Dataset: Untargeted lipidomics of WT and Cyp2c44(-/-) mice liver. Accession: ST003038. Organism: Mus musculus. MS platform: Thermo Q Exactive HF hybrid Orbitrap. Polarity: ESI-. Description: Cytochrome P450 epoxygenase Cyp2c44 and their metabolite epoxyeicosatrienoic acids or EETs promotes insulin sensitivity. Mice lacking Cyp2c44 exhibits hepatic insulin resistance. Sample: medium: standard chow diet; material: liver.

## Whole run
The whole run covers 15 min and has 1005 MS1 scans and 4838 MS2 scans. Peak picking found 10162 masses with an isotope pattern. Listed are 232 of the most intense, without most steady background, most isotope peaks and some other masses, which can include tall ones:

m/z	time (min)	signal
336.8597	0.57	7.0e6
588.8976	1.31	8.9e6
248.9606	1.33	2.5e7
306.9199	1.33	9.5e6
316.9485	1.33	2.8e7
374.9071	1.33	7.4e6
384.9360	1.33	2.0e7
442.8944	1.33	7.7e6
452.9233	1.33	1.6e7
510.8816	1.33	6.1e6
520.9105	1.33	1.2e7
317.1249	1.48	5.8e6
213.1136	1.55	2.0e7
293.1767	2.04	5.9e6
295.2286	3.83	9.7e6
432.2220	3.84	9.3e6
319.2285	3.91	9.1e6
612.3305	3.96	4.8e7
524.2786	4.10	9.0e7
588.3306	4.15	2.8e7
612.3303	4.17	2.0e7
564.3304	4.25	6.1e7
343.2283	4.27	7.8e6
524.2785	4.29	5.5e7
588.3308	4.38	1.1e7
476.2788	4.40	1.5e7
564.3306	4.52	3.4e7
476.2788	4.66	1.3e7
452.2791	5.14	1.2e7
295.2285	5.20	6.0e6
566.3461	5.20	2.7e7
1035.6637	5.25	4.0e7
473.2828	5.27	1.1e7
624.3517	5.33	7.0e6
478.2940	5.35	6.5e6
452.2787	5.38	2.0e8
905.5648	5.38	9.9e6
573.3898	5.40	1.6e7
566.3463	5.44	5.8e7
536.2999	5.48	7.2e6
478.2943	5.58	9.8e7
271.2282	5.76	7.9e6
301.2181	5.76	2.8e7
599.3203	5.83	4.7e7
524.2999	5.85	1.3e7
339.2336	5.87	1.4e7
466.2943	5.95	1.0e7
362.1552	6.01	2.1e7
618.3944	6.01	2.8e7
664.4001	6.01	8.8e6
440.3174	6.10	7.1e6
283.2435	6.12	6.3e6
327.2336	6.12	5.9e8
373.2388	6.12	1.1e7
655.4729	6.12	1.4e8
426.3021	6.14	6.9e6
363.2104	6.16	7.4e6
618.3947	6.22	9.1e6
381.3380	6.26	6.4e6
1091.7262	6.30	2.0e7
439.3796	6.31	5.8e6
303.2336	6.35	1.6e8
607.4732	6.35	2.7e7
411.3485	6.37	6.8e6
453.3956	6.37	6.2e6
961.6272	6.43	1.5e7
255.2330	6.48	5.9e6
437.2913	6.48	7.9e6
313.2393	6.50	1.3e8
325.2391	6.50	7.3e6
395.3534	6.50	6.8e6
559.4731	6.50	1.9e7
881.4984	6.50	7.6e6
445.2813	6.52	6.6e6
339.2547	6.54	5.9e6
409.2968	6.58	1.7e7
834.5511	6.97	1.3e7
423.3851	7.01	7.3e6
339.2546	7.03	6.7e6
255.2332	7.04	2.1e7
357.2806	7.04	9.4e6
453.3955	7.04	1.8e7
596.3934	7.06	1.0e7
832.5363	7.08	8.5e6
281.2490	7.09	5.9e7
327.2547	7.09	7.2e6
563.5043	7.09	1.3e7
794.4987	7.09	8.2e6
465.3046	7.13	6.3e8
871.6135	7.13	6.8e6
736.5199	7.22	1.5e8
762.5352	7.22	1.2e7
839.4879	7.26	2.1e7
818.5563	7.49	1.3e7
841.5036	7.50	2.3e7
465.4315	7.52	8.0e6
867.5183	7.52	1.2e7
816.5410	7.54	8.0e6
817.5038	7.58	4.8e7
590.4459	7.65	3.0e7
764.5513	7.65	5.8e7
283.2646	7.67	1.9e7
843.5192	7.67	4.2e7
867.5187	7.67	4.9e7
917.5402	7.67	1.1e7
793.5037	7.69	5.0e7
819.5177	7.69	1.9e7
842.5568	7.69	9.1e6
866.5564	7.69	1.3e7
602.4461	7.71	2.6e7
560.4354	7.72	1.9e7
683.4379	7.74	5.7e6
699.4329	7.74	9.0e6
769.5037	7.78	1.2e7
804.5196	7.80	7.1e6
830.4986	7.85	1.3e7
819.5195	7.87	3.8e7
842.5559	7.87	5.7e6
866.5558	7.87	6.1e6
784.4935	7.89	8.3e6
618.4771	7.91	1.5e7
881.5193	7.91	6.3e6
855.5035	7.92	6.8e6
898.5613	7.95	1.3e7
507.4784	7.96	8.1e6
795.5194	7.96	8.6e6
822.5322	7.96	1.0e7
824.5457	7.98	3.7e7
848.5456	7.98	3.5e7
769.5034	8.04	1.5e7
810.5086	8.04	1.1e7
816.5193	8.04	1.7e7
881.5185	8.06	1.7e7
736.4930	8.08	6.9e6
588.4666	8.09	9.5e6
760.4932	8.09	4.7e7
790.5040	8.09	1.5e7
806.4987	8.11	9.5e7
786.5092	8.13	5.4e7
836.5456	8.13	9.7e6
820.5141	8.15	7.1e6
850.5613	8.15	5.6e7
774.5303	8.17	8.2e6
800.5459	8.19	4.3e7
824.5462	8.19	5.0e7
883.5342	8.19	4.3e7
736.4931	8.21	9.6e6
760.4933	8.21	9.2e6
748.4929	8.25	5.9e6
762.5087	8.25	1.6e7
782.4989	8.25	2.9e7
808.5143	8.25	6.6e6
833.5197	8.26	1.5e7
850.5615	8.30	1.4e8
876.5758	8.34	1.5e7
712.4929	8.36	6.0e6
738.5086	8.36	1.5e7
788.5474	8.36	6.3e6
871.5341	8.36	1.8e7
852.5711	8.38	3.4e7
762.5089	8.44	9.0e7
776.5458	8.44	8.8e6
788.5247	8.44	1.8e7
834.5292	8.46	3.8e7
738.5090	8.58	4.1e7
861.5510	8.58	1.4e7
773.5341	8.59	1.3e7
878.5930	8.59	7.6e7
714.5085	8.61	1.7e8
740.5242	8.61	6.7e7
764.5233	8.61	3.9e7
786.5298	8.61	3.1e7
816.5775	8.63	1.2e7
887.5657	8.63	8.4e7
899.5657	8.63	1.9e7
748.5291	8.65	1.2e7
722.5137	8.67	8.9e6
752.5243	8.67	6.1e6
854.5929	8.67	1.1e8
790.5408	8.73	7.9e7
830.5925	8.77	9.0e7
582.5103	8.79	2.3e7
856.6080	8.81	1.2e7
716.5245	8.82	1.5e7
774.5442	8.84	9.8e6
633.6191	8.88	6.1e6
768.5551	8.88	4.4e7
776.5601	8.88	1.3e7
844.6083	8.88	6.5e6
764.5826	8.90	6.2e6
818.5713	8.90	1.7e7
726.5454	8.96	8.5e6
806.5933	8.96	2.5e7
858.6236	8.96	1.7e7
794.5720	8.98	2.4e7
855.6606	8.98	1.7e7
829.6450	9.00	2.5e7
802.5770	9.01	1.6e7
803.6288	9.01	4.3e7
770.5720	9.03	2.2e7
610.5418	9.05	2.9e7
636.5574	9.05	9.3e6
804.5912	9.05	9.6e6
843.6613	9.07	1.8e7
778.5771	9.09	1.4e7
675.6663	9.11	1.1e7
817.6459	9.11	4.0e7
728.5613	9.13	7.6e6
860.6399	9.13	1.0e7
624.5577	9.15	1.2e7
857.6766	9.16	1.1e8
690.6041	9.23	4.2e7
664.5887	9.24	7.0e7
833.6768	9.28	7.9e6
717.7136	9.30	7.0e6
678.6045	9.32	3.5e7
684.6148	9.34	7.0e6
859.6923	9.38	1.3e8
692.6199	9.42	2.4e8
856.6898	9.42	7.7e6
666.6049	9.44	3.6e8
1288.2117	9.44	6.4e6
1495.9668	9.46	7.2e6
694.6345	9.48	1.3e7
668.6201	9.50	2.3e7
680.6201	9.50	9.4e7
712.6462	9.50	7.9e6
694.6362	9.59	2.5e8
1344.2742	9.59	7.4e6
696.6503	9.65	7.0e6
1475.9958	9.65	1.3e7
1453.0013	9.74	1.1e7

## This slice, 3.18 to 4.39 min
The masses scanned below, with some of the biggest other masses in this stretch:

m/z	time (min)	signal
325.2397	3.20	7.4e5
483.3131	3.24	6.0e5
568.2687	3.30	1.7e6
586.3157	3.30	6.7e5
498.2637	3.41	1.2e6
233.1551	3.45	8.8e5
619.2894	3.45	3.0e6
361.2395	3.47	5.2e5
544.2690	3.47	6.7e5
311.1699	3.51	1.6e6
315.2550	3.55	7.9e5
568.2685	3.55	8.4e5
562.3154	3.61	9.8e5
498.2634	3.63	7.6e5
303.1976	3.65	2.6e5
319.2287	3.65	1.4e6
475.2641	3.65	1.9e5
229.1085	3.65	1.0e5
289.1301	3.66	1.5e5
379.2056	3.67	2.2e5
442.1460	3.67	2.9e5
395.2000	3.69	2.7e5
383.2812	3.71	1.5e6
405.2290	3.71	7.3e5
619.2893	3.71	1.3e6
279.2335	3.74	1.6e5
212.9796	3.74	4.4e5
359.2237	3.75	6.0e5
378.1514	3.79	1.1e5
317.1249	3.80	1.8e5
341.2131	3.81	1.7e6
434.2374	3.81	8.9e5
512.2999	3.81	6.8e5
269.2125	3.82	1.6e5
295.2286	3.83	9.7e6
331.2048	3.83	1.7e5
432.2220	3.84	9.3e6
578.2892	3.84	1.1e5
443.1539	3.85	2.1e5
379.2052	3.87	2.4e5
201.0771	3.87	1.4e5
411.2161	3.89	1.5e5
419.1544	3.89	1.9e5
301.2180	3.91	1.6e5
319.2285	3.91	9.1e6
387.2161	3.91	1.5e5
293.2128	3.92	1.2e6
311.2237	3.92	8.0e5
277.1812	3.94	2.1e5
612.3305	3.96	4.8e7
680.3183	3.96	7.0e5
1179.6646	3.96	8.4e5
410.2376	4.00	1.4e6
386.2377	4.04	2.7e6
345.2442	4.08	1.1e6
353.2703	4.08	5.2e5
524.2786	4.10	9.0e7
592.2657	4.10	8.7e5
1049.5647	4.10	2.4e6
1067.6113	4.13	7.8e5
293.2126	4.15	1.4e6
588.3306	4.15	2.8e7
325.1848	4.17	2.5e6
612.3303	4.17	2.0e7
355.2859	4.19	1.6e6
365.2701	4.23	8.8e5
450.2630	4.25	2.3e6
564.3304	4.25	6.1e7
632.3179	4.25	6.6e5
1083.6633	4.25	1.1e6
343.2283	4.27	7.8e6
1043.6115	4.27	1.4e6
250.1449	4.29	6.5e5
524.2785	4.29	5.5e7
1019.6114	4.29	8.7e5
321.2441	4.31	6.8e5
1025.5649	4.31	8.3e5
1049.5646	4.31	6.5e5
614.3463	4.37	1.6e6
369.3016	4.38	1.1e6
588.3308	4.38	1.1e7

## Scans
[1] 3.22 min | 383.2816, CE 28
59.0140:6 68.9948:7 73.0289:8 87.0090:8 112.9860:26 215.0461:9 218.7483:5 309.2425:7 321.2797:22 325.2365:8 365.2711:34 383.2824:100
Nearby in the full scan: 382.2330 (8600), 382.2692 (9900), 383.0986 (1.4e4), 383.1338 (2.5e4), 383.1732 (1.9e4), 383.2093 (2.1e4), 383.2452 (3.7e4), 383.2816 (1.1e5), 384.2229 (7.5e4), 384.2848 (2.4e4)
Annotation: The ion is C22H39O5-. Confidence 0.96.
Peak assignments:
59.0140 = C2H3O2-
73.0289 = C3H5O2-
87.0090 = C3H3O3-
321.2797 = C21H37O2- (loss of CH2O3)
365.2711 = C22H37O4- (loss of H2O)
383.2824 = C22H39O5- (precursor)

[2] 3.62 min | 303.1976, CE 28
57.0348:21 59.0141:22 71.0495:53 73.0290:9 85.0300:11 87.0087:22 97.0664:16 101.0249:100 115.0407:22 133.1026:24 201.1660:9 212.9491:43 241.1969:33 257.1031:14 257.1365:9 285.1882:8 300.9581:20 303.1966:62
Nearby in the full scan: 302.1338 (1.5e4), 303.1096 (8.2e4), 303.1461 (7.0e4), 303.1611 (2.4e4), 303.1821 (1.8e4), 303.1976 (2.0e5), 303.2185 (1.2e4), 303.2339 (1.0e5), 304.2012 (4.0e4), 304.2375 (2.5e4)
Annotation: A weak lead: FA 19:5;O, C19H28O3, [M-H]-. Confidence 0.59. The spectrum may be mixed.
Peak assignments:
57.0348 = C3H5O-
59.0141 = C2H3O2-
71.0495 = C4H7O-
73.0290 = C3H5O2-
85.0300 = C4H5O2-
87.0087 = C3H3O3-
97.0664 = C6H9O-
101.0249 = C4H5O3-
115.0407 = C5H7O3- (loss of C14H20)
133.1026 = C10H13- (loss of C9H14O3)
201.1660 = C15H21- (loss of C4H6O3)
241.1969 = C18H25- (loss of CH2O3)
303.1966 = C19H27O3- (precursor)

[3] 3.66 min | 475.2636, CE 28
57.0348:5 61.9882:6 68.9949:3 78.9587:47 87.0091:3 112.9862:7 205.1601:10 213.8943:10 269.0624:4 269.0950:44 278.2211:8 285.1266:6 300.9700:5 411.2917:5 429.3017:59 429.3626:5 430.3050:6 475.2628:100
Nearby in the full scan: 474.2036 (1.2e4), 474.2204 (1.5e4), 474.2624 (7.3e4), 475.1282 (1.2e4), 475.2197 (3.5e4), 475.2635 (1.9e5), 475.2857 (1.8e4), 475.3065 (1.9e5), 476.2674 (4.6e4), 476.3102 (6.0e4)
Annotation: Low-mass fragments fit 87.0091 C3H3O3-, 57.0348 C3H5O-. The spectrum may be mixed.

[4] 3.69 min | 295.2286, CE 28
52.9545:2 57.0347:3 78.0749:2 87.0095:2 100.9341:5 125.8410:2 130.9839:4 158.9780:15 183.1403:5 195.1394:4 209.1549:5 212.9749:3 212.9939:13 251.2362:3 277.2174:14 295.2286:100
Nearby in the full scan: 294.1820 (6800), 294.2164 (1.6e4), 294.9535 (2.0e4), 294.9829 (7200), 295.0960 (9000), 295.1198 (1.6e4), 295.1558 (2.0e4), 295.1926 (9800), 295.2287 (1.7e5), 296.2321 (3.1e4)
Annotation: The ion is C18H31O3-. This scan alone may not settle the call.

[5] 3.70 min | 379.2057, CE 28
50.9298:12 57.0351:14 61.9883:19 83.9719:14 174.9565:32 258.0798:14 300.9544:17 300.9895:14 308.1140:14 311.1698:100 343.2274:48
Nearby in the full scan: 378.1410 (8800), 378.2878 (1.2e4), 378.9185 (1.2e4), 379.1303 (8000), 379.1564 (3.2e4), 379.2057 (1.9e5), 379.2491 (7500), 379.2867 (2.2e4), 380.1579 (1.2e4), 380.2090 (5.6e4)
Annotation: Ion formula probably C22H32ClO3-. This scan alone may not settle the call. Some main peaks are unassigned, so the spectrum may be mixed.

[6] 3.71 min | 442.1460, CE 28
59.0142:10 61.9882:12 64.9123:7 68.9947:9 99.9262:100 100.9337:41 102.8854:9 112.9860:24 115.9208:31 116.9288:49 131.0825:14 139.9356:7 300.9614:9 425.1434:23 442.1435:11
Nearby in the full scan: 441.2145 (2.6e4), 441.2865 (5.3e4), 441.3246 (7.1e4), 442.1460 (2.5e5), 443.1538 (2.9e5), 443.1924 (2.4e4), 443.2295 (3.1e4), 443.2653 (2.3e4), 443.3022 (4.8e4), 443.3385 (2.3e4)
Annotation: Low-mass fragments fit 131.0825 C5H11N2O2-, 59.0142 C2H3O2-.

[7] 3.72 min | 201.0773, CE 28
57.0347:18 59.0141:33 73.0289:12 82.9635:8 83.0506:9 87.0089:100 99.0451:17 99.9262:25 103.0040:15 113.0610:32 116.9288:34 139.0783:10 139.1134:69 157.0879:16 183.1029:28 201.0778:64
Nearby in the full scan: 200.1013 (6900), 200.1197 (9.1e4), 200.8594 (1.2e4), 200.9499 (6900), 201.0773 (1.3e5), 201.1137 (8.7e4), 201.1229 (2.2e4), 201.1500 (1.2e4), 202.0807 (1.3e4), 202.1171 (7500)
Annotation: Ion formula probably C9H13O5-. The call may need more than this one scan. Confidence 0.71. The spectrum may be mixed.
Peak assignments:
57.0347 = C3H5O- (loss of C6H8O4)
59.0141 = C2H3O2- (loss of C7H10O3)
73.0289 = C3H5O2- (loss of C6H8O3)
83.0506 = C5H7O- (loss of C4H6O4)
87.0089 = C3H3O3- (loss of C6H10O2)
99.0451 = C5H7O2- (loss of C4H6O3)
103.0040 = C3H3O4- (loss of C6H10O)
113.0610 = C6H9O2- (loss of C3H4O3)
157.0879 = C8H13O3- (loss of CO2)
201.0778 = C9H13O5- (precursor)

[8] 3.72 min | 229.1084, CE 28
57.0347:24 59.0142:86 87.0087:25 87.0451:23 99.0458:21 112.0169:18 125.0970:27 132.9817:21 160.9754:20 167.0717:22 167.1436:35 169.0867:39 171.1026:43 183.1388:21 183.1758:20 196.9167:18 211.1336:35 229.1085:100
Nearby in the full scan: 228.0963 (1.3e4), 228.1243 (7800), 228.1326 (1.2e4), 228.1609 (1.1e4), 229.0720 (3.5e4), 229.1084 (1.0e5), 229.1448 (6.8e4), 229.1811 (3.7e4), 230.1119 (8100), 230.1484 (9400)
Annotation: Ion formula probably C11H17O5-. Confidence 0.83. The spectrum may be mixed.
Peak assignments:
57.0347 = C3H5O- (loss of C8H12O4)
59.0142 = C2H3O2- (loss of C9H14O3)
87.0087 = C3H3O3- (loss of C8H14O2)
87.0451 = C4H7O2- (loss of C7H10O3)
99.0458 = C5H7O2- (loss of C6H10O3)
112.0169 = C5H4O3-•
125.0970 = C8H13O- (loss of C3H4O4)
167.0717 = C9H11O3- (loss of C2H6O2)
169.0867 = C9H13O3- (loss of C2H4O2)
171.1026 = C9H15O3- (loss of C2H2O2)
229.1085 = C11H17O5- (precursor)

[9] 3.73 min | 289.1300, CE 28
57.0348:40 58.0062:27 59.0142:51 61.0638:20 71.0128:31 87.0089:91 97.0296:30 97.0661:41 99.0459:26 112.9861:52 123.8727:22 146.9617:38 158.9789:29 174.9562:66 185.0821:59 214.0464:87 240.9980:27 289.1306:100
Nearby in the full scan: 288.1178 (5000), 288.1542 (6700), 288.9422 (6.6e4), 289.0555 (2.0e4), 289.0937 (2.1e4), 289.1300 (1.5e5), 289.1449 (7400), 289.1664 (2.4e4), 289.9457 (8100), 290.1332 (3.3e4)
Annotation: Ion formula probably C13H21O7-. This scan alone may not settle the call.

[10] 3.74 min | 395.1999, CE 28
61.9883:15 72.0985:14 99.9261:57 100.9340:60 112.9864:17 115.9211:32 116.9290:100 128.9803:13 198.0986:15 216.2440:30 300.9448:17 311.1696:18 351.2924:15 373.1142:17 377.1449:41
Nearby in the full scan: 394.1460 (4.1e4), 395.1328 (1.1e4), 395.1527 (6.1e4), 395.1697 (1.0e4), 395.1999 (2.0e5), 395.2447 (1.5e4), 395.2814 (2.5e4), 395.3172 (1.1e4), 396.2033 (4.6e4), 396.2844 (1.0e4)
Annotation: The ion is C22H32ClO4-. This ion alone may not settle the call. Some main peaks are unassigned, so the spectrum may be mixed.

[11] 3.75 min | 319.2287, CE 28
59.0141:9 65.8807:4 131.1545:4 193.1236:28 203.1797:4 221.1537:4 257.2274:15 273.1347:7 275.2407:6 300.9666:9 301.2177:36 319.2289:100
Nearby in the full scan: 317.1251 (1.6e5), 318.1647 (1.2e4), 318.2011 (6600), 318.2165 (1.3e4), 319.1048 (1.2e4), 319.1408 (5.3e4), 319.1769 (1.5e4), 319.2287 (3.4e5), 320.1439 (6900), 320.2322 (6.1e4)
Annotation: C20H31O3-; most likely C20H32O3 as [M-H]-. No structure assigned. Confidence 0.97.
Peak assignments:
59.0141 = C2H3O2-
193.1236 = C12H17O2- (loss of C8H14O)
257.2274 = C19H29- (loss of CH2O3)
301.2177 = C20H29O2- (loss of H2O)
319.2289 = C20H31O3- (precursor)

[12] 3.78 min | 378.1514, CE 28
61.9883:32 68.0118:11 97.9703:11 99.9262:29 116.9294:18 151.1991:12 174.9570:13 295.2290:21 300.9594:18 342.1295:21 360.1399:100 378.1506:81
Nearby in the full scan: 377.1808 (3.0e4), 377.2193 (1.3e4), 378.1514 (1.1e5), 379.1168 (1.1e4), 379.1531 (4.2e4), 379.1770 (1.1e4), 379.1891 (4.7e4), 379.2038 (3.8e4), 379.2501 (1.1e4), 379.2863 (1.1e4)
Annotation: Neutral losses: H2O to 360.1399, 2 H2O to 342.1295.

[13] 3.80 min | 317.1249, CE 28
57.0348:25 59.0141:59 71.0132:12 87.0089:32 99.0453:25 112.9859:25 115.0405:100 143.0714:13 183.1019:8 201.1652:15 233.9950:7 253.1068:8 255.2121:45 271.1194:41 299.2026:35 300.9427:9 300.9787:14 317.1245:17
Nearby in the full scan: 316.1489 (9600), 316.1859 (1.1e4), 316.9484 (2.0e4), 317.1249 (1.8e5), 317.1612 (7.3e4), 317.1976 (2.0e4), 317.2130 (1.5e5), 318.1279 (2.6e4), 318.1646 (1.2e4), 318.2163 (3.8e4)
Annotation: Ion formula probably C14H21O8-. Confidence 0.77. The spectrum may be mixed.
Peak assignments:
57.0348 = C3H5O-
59.0141 = C2H3O2-
71.0132 = C3H3O2-
87.0089 = C3H3O3-
99.0453 = C5H7O2-
115.0405 = C5H7O3-
143.0714 = C7H11O3- (loss of C7H10O5)
271.1194 = C13H19O6- (loss of CH2O2)
317.1245 = C14H21O8- (precursor)

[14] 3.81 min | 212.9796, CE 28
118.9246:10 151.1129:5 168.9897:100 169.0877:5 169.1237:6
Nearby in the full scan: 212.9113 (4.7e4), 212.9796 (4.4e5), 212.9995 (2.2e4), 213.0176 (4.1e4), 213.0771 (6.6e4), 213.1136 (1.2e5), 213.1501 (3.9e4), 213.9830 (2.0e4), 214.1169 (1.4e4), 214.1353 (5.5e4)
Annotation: [M-H]- of C4HF7O2; probably PFBA, O=C(O)C(F)(F)C(F)(F)C(F)(F)F or a near isomer. Confidence 0.85. Class: Alkyl halides.
Peak assignments:
168.9897 = C3F7- (loss of CO2)
Chance of each structure for C4HF7O2 [M-H]-:
49% PFBA, O=C(O)C(F)(F)C(F)(F)C(F)(F)F
51% none of these

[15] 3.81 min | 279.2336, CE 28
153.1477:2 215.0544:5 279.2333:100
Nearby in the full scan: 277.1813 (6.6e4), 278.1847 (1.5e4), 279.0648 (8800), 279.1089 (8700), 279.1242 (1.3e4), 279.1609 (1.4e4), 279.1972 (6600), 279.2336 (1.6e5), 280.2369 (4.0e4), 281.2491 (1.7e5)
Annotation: The ion is C18H31O2-. This scan alone may not settle the call.

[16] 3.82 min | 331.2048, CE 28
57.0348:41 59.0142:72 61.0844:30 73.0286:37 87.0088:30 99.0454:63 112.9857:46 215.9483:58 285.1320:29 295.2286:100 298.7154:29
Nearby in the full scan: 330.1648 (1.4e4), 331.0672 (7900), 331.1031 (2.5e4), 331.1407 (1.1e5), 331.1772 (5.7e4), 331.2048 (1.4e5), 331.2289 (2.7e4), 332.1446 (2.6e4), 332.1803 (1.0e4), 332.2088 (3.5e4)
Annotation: Ion formula probably C18H32ClO3-. Confidence 0.68. The spectrum may be mixed.
Peak assignments:
57.0348 = C3H5O-
59.0142 = C2H3O2-
73.0286 = C3H5O2-
87.0088 = C3H3O3-
99.0454 = C5H7O2-
295.2286 = C18H31O3- (loss of HCl)

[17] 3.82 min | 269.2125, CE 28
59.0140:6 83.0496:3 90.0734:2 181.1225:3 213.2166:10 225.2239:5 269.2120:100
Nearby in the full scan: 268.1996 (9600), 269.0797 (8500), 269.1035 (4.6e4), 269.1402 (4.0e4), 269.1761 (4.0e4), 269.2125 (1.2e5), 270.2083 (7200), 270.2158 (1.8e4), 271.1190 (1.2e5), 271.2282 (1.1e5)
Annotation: The ion is C16H29O3-. This scan alone may not settle the call. The spectrum may be mixed.

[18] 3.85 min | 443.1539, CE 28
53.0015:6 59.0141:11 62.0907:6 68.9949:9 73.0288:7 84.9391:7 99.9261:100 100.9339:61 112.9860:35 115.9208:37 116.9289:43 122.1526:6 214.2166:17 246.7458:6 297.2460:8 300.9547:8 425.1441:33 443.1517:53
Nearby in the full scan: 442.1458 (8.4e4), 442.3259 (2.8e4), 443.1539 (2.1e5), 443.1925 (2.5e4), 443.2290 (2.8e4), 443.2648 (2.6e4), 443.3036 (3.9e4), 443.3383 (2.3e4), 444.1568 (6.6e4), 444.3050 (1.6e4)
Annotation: Ion formula probably C18H26F3O9-. This ion alone may not settle the call. Some main peaks are unassigned, so the spectrum may be mixed.

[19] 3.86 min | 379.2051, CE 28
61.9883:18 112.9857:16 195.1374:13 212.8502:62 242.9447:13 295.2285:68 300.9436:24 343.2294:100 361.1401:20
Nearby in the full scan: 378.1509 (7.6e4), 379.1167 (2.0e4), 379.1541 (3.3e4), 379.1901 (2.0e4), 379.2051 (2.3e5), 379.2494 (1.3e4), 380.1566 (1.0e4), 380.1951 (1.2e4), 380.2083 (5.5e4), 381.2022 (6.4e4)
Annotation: Ion formula probably C22H32ClO3-. Confidence 0.80.
Peak assignments:
295.2285 = C18H31O3- (loss of C4HCl)
343.2294 = C22H31O3- (loss of HCl)

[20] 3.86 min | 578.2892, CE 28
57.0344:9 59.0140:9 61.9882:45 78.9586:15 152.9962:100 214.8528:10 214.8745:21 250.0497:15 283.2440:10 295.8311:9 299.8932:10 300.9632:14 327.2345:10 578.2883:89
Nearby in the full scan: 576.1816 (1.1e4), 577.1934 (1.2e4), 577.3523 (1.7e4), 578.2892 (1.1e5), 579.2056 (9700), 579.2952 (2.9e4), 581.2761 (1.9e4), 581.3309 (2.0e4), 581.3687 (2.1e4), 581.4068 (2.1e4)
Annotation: Formula candidates: C30H45NO8P-, score 0.83; C23H50NO11P2-, score 0.17. If C30H45NO8P-: fragments: 327.2345 C22H31O2-, 283.2440 C21H31-, 250.0497 C8H13NO6P-, 152.9962 C3H6O5P-, 78.9586 O3P-, 59.0140 C2H3O2-, 57.0344 C3H5O-.

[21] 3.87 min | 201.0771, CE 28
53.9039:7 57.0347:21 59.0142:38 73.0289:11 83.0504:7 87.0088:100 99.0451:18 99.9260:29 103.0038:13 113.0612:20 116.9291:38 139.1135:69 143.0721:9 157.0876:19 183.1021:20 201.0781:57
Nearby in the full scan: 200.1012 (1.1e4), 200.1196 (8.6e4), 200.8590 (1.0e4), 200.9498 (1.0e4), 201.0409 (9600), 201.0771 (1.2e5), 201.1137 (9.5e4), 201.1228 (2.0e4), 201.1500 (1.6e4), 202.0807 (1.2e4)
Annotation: Ion formula probably C9H13O5-. This scan alone may not settle the call. Confidence 0.83. The spectrum may be mixed.
Peak assignments:
57.0347 = C3H5O- (loss of C6H8O4)
59.0142 = C2H3O2- (loss of C7H10O3)
73.0289 = C3H5O2- (loss of C6H8O3)
83.0504 = C5H7O- (loss of C4H6O4)
87.0088 = C3H3O3- (loss of C6H10O2)
99.0451 = C5H7O2- (loss of C4H6O3)
103.0038 = C3H3O4- (loss of C6H10O)
113.0612 = C6H9O2- (loss of C3H4O3)
143.0721 = C7H11O3- (loss of C2H2O2)
157.0876 = C8H13O3- (loss of CO2)
201.0781 = C9H13O5- (precursor)

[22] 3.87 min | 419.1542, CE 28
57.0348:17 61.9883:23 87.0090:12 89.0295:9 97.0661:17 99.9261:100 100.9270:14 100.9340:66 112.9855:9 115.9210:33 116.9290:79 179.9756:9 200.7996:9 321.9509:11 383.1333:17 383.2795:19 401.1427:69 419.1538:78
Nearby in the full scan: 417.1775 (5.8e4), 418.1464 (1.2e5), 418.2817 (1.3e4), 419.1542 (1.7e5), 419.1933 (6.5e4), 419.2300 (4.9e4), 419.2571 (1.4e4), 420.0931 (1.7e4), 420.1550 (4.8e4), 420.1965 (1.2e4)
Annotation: Neutral losses: H2O to 401.1427, 2 H2O to 383.1333. Low-mass fragments fit 97.0661 C6H9O-, 87.0090 C3H3O3-, 57.0348 C3H5O-.

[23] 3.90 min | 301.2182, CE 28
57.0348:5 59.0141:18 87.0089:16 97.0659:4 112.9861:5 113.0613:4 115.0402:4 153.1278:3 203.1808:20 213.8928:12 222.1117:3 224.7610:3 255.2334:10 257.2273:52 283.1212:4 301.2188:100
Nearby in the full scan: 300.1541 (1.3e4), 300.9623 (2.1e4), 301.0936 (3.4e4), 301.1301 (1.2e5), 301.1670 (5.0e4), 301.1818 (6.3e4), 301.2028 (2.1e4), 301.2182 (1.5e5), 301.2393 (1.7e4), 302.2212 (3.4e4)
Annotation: Likely the lipid FA 20:5 (C20H30O2, [M-H]-). Confidence 0.83. The spectrum may be mixed.
Peak assignments:
57.0348 = C3H5O-
59.0141 = C2H3O2-
97.0659 = C6H9O-
113.0613 = C6H9O2- (loss of C14H20)
153.1278 = C10H17O- (loss of C10H12O)
203.1808 = C15H23- (loss of C5H6O2)
257.2273 = C19H29- (loss of CO2)
301.2188 = C20H29O2- (precursor)

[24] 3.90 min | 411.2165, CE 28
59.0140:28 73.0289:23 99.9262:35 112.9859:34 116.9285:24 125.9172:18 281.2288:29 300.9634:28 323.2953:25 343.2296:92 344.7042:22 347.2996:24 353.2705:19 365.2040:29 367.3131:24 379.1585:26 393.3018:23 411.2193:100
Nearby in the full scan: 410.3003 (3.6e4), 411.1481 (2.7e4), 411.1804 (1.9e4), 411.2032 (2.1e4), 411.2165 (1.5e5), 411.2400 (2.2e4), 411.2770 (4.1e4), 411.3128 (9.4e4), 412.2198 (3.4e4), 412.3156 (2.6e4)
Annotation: Ion formula probably C23H30F3O3-. This ion alone may not settle the call. The spectrum may be mixed.

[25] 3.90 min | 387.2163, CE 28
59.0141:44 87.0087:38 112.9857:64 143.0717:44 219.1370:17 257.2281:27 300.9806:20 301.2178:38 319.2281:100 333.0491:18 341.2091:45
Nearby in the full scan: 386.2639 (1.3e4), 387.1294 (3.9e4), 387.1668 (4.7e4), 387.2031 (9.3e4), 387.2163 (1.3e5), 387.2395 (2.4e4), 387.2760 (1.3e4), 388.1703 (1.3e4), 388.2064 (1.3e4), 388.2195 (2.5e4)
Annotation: Low-mass fragments fit 143.0717 C7H11O3-, 87.0087 C3H3O3-, 59.0141 C2H3O2-. The spectrum may be mixed.

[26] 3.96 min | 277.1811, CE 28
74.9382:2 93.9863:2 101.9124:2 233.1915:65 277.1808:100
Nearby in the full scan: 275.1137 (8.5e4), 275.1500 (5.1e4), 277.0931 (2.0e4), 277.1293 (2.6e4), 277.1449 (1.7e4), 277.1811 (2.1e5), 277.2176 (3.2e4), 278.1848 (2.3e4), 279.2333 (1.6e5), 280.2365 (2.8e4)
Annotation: C17H25O3-; most likely C17H26O3 as [M-H]-. No structure assigned. Confidence 0.74.
Peak assignments:
233.1915 = C16H25O- (loss of CO2)
277.1808 = C17H25O3- (precursor)
Chance of each structure for C17H26O3 [M-H]-:
8% CC1(C)CCCC2(C)C1CCC1(C)OC(=O)C(=CO)C12
3% CC1CCC(C(C)C)C(C2(C(=O)O)CC=CC=C2O)C1
89% none of these

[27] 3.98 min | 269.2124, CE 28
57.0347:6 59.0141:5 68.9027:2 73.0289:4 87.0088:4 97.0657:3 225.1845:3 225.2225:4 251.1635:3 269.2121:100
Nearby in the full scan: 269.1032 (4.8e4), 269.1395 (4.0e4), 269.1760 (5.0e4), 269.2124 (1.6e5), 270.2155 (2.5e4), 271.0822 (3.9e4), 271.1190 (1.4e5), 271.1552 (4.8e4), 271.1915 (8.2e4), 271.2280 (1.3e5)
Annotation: Ion formula probably C16H29O3-. Confidence 0.69.
Peak assignments:
57.0347 = C3H5O-
59.0141 = C2H3O2-
73.0289 = C3H5O2- (loss of C13H24O)
87.0088 = C3H3O3- (loss of C13H26)
97.0657 = C6H9O- (loss of C10H20O2)
225.2225 = C15H29O- (loss of CO2)
269.2121 = C16H29O3- (precursor)

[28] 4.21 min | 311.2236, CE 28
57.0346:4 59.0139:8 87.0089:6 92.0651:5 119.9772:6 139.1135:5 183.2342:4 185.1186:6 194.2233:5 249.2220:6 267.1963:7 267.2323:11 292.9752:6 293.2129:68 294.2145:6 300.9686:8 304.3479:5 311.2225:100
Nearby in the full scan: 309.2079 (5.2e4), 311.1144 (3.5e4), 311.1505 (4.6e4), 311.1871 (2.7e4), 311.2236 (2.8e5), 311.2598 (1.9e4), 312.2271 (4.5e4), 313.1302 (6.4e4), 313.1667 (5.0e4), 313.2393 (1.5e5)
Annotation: C18H31O4-; most likely C18H32O4 as [M-H]-. No structure assigned. Confidence 0.94.
Peak assignments:
57.0346 = C3H5O-
59.0139 = C2H3O2-
87.0089 = C3H3O3-
139.1135 = C9H15O- (loss of C9H16O3)
185.1186 = C10H17O3- (loss of C8H14O)
249.2220 = C17H29O- (loss of CH2O3)
267.1963 = C16H27O3- (loss of C2H4O)
267.2323 = C17H31O2- (loss of CO2)
293.2129 = C18H29O3- (loss of H2O)
311.2225 = C18H31O4- (precursor)

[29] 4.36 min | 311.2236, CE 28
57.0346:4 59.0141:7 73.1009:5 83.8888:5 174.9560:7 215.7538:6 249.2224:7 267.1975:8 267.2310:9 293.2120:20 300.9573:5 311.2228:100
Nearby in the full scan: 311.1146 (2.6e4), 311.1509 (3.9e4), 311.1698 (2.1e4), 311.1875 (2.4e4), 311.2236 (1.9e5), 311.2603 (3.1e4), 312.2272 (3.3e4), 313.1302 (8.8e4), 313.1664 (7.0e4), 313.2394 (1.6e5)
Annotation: A weak lead: FA 18:2;O2, C18H32O4, [M-H]-. Confidence 0.61.
Peak assignments:
57.0346 = C3H5O-
59.0141 = C2H3O2-
249.2224 = C17H29O- (loss of CH2O3)
267.1975 = C16H27O3- (loss of C2H4O)
293.2120 = C18H29O3- (loss of H2O)
311.2228 = C18H31O4- (precursor)

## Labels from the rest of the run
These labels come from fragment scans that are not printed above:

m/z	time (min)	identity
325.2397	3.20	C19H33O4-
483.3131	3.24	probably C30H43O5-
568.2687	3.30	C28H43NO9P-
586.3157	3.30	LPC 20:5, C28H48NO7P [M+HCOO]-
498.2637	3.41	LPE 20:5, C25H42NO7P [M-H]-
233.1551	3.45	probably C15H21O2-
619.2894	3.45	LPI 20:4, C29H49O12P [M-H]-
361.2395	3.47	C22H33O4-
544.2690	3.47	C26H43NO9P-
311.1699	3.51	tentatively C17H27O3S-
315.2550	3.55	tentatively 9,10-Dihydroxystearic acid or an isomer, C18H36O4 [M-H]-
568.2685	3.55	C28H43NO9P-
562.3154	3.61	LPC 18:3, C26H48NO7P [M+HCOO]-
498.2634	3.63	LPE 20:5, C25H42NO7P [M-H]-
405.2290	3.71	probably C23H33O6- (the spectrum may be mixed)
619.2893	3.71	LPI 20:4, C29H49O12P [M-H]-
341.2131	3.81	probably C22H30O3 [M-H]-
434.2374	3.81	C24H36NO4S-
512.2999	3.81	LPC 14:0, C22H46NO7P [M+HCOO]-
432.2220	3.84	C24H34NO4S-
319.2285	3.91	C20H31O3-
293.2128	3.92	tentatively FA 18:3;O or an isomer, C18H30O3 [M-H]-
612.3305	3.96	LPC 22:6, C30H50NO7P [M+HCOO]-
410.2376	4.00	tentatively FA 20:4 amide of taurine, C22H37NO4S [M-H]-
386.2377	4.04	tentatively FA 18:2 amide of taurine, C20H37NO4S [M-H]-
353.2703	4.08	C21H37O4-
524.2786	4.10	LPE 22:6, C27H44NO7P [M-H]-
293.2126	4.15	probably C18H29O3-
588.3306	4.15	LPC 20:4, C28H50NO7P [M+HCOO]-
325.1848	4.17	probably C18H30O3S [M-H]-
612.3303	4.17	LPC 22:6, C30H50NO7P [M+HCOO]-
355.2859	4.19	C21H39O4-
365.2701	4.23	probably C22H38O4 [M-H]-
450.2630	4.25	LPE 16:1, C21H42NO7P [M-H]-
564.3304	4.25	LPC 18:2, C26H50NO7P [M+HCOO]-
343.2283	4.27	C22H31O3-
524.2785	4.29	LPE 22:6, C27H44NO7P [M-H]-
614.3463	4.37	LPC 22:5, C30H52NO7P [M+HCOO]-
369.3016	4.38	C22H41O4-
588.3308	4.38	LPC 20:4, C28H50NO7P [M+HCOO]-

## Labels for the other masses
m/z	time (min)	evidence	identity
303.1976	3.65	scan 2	tentatively FA 19:5;O, C19H28O3 [M-H]- (the spectrum may be mixed)
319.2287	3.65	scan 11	probably C20H32O3 [M-H]-
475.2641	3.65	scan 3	unknown
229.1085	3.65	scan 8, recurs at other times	tentatively C11H17O5- (the spectrum may be mixed) (perhaps background, or a peak's tail)
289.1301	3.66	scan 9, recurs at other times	tentatively C13H21O7- (perhaps background, or a peak's tail)
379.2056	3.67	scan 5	tentatively C22H32ClO3- (the spectrum may be mixed)
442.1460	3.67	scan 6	unknown
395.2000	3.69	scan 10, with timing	probably [M+Cl]- of the molecule that gives 405.2290 (C22H32O4)
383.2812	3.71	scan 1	C22H39O5-
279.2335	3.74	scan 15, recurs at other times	probably C18H31O2- (perhaps background, or a peak's tail)
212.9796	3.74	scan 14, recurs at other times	likely PFBA or an isomer, C4HF7O2 [M-H]-, usually a lab contaminant (perhaps background, or a peak's tail)
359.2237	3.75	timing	probably [M-H]- of the molecule that gives 405.2290 (C22H32O4)
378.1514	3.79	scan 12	unknown
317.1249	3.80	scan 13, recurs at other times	tentatively C14H21O8- (the spectrum may be mixed) (perhaps background, or a peak's tail)
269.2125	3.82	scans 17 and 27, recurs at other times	probably C16H29O3- (the spectrum may be mixed) (perhaps background, or a peak's tail)
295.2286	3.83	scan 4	probably C18H31O3-
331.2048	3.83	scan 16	tentatively C18H32ClO3- (the spectrum may be mixed)
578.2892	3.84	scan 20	unknown
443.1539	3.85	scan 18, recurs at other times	tentatively C18H26F3O9- (the spectrum may be mixed) (perhaps background, or a peak's tail)
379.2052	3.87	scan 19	tentatively C22H32ClO3-
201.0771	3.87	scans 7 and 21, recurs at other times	tentatively C9H13O5- (the spectrum may be mixed) (perhaps background, or a peak's tail)
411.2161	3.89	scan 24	tentatively C23H30F3O3- (the spectrum may be mixed)
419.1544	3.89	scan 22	unknown
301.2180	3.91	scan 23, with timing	likely FA 20:5, C20H30O2 [M-H]- (the spectrum may be mixed), though it may just be [M-H-H2O]- of the molecule that gives 319.2285 (C20H32O3)
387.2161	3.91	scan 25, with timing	probably [M-H+HCOONa]- of the molecule that gives 319.2285 (C20H32O3)
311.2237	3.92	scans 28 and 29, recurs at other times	tentatively FA 18:2;O2, C18H32O4 [M-H]- (perhaps background, or a peak's tail)
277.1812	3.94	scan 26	probably C17H26O3 [M-H]-
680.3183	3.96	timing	probably [M+HCOO+HCOONa]- of the molecule that gives 612.3305 (LPC 22:6)
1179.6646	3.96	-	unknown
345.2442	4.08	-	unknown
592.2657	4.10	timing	probably [M-H+HCOONa]- of the molecule that gives 524.2786 (LPE 22:6)
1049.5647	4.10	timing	probably [2M-H]- of the molecule that gives 524.2786 (LPE 22:6)
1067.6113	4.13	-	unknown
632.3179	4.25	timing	probably [M+HCOO+HCOONa]- of the molecule that gives 564.3304 (LPC 18:2)
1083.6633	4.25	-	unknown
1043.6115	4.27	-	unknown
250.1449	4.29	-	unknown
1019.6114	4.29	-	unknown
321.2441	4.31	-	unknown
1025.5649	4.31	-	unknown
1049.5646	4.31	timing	probably [2M-H]- of the molecule that gives 524.2785 (LPE 22:6)

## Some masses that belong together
- At 3.71 min, 3 masses probably come from one molecule, C22H32O4: 405.2290 [M+HCOO]-, 359.2237 [M-H]- and 395.2000 [M+Cl]-.
- At 3.91 min, 2 masses probably come from one molecule, C20H32O3: 319.2285 [M-H]- and 387.2161 [M-H+HCOONa]-.
- At 3.96 min, 2 masses probably come from one molecule, LPC 22:6 (C30H50NO7P): 612.3305 [M+HCOO]- and 680.3183 [M+HCOO+HCOONa]-.
- At 4.10 min, 3 masses probably come from one molecule, LPE 22:6 (C27H44NO7P): 524.2786 [M-H]-, 592.2657 [M-H+HCOONa]- and 1049.5647 [2M-H]-.
- At 4.25 min, 2 masses probably come from one molecule, LPC 18:2 (C26H50NO7P): 564.3304 [M+HCOO]- and 632.3179 [M+HCOO+HCOONa]-.
- At 4.29 min, 2 masses probably come from one molecule, LPE 22:6 (C27H44NO7P): 524.2785 [M-H]- and 1049.5646 [2M-H]-.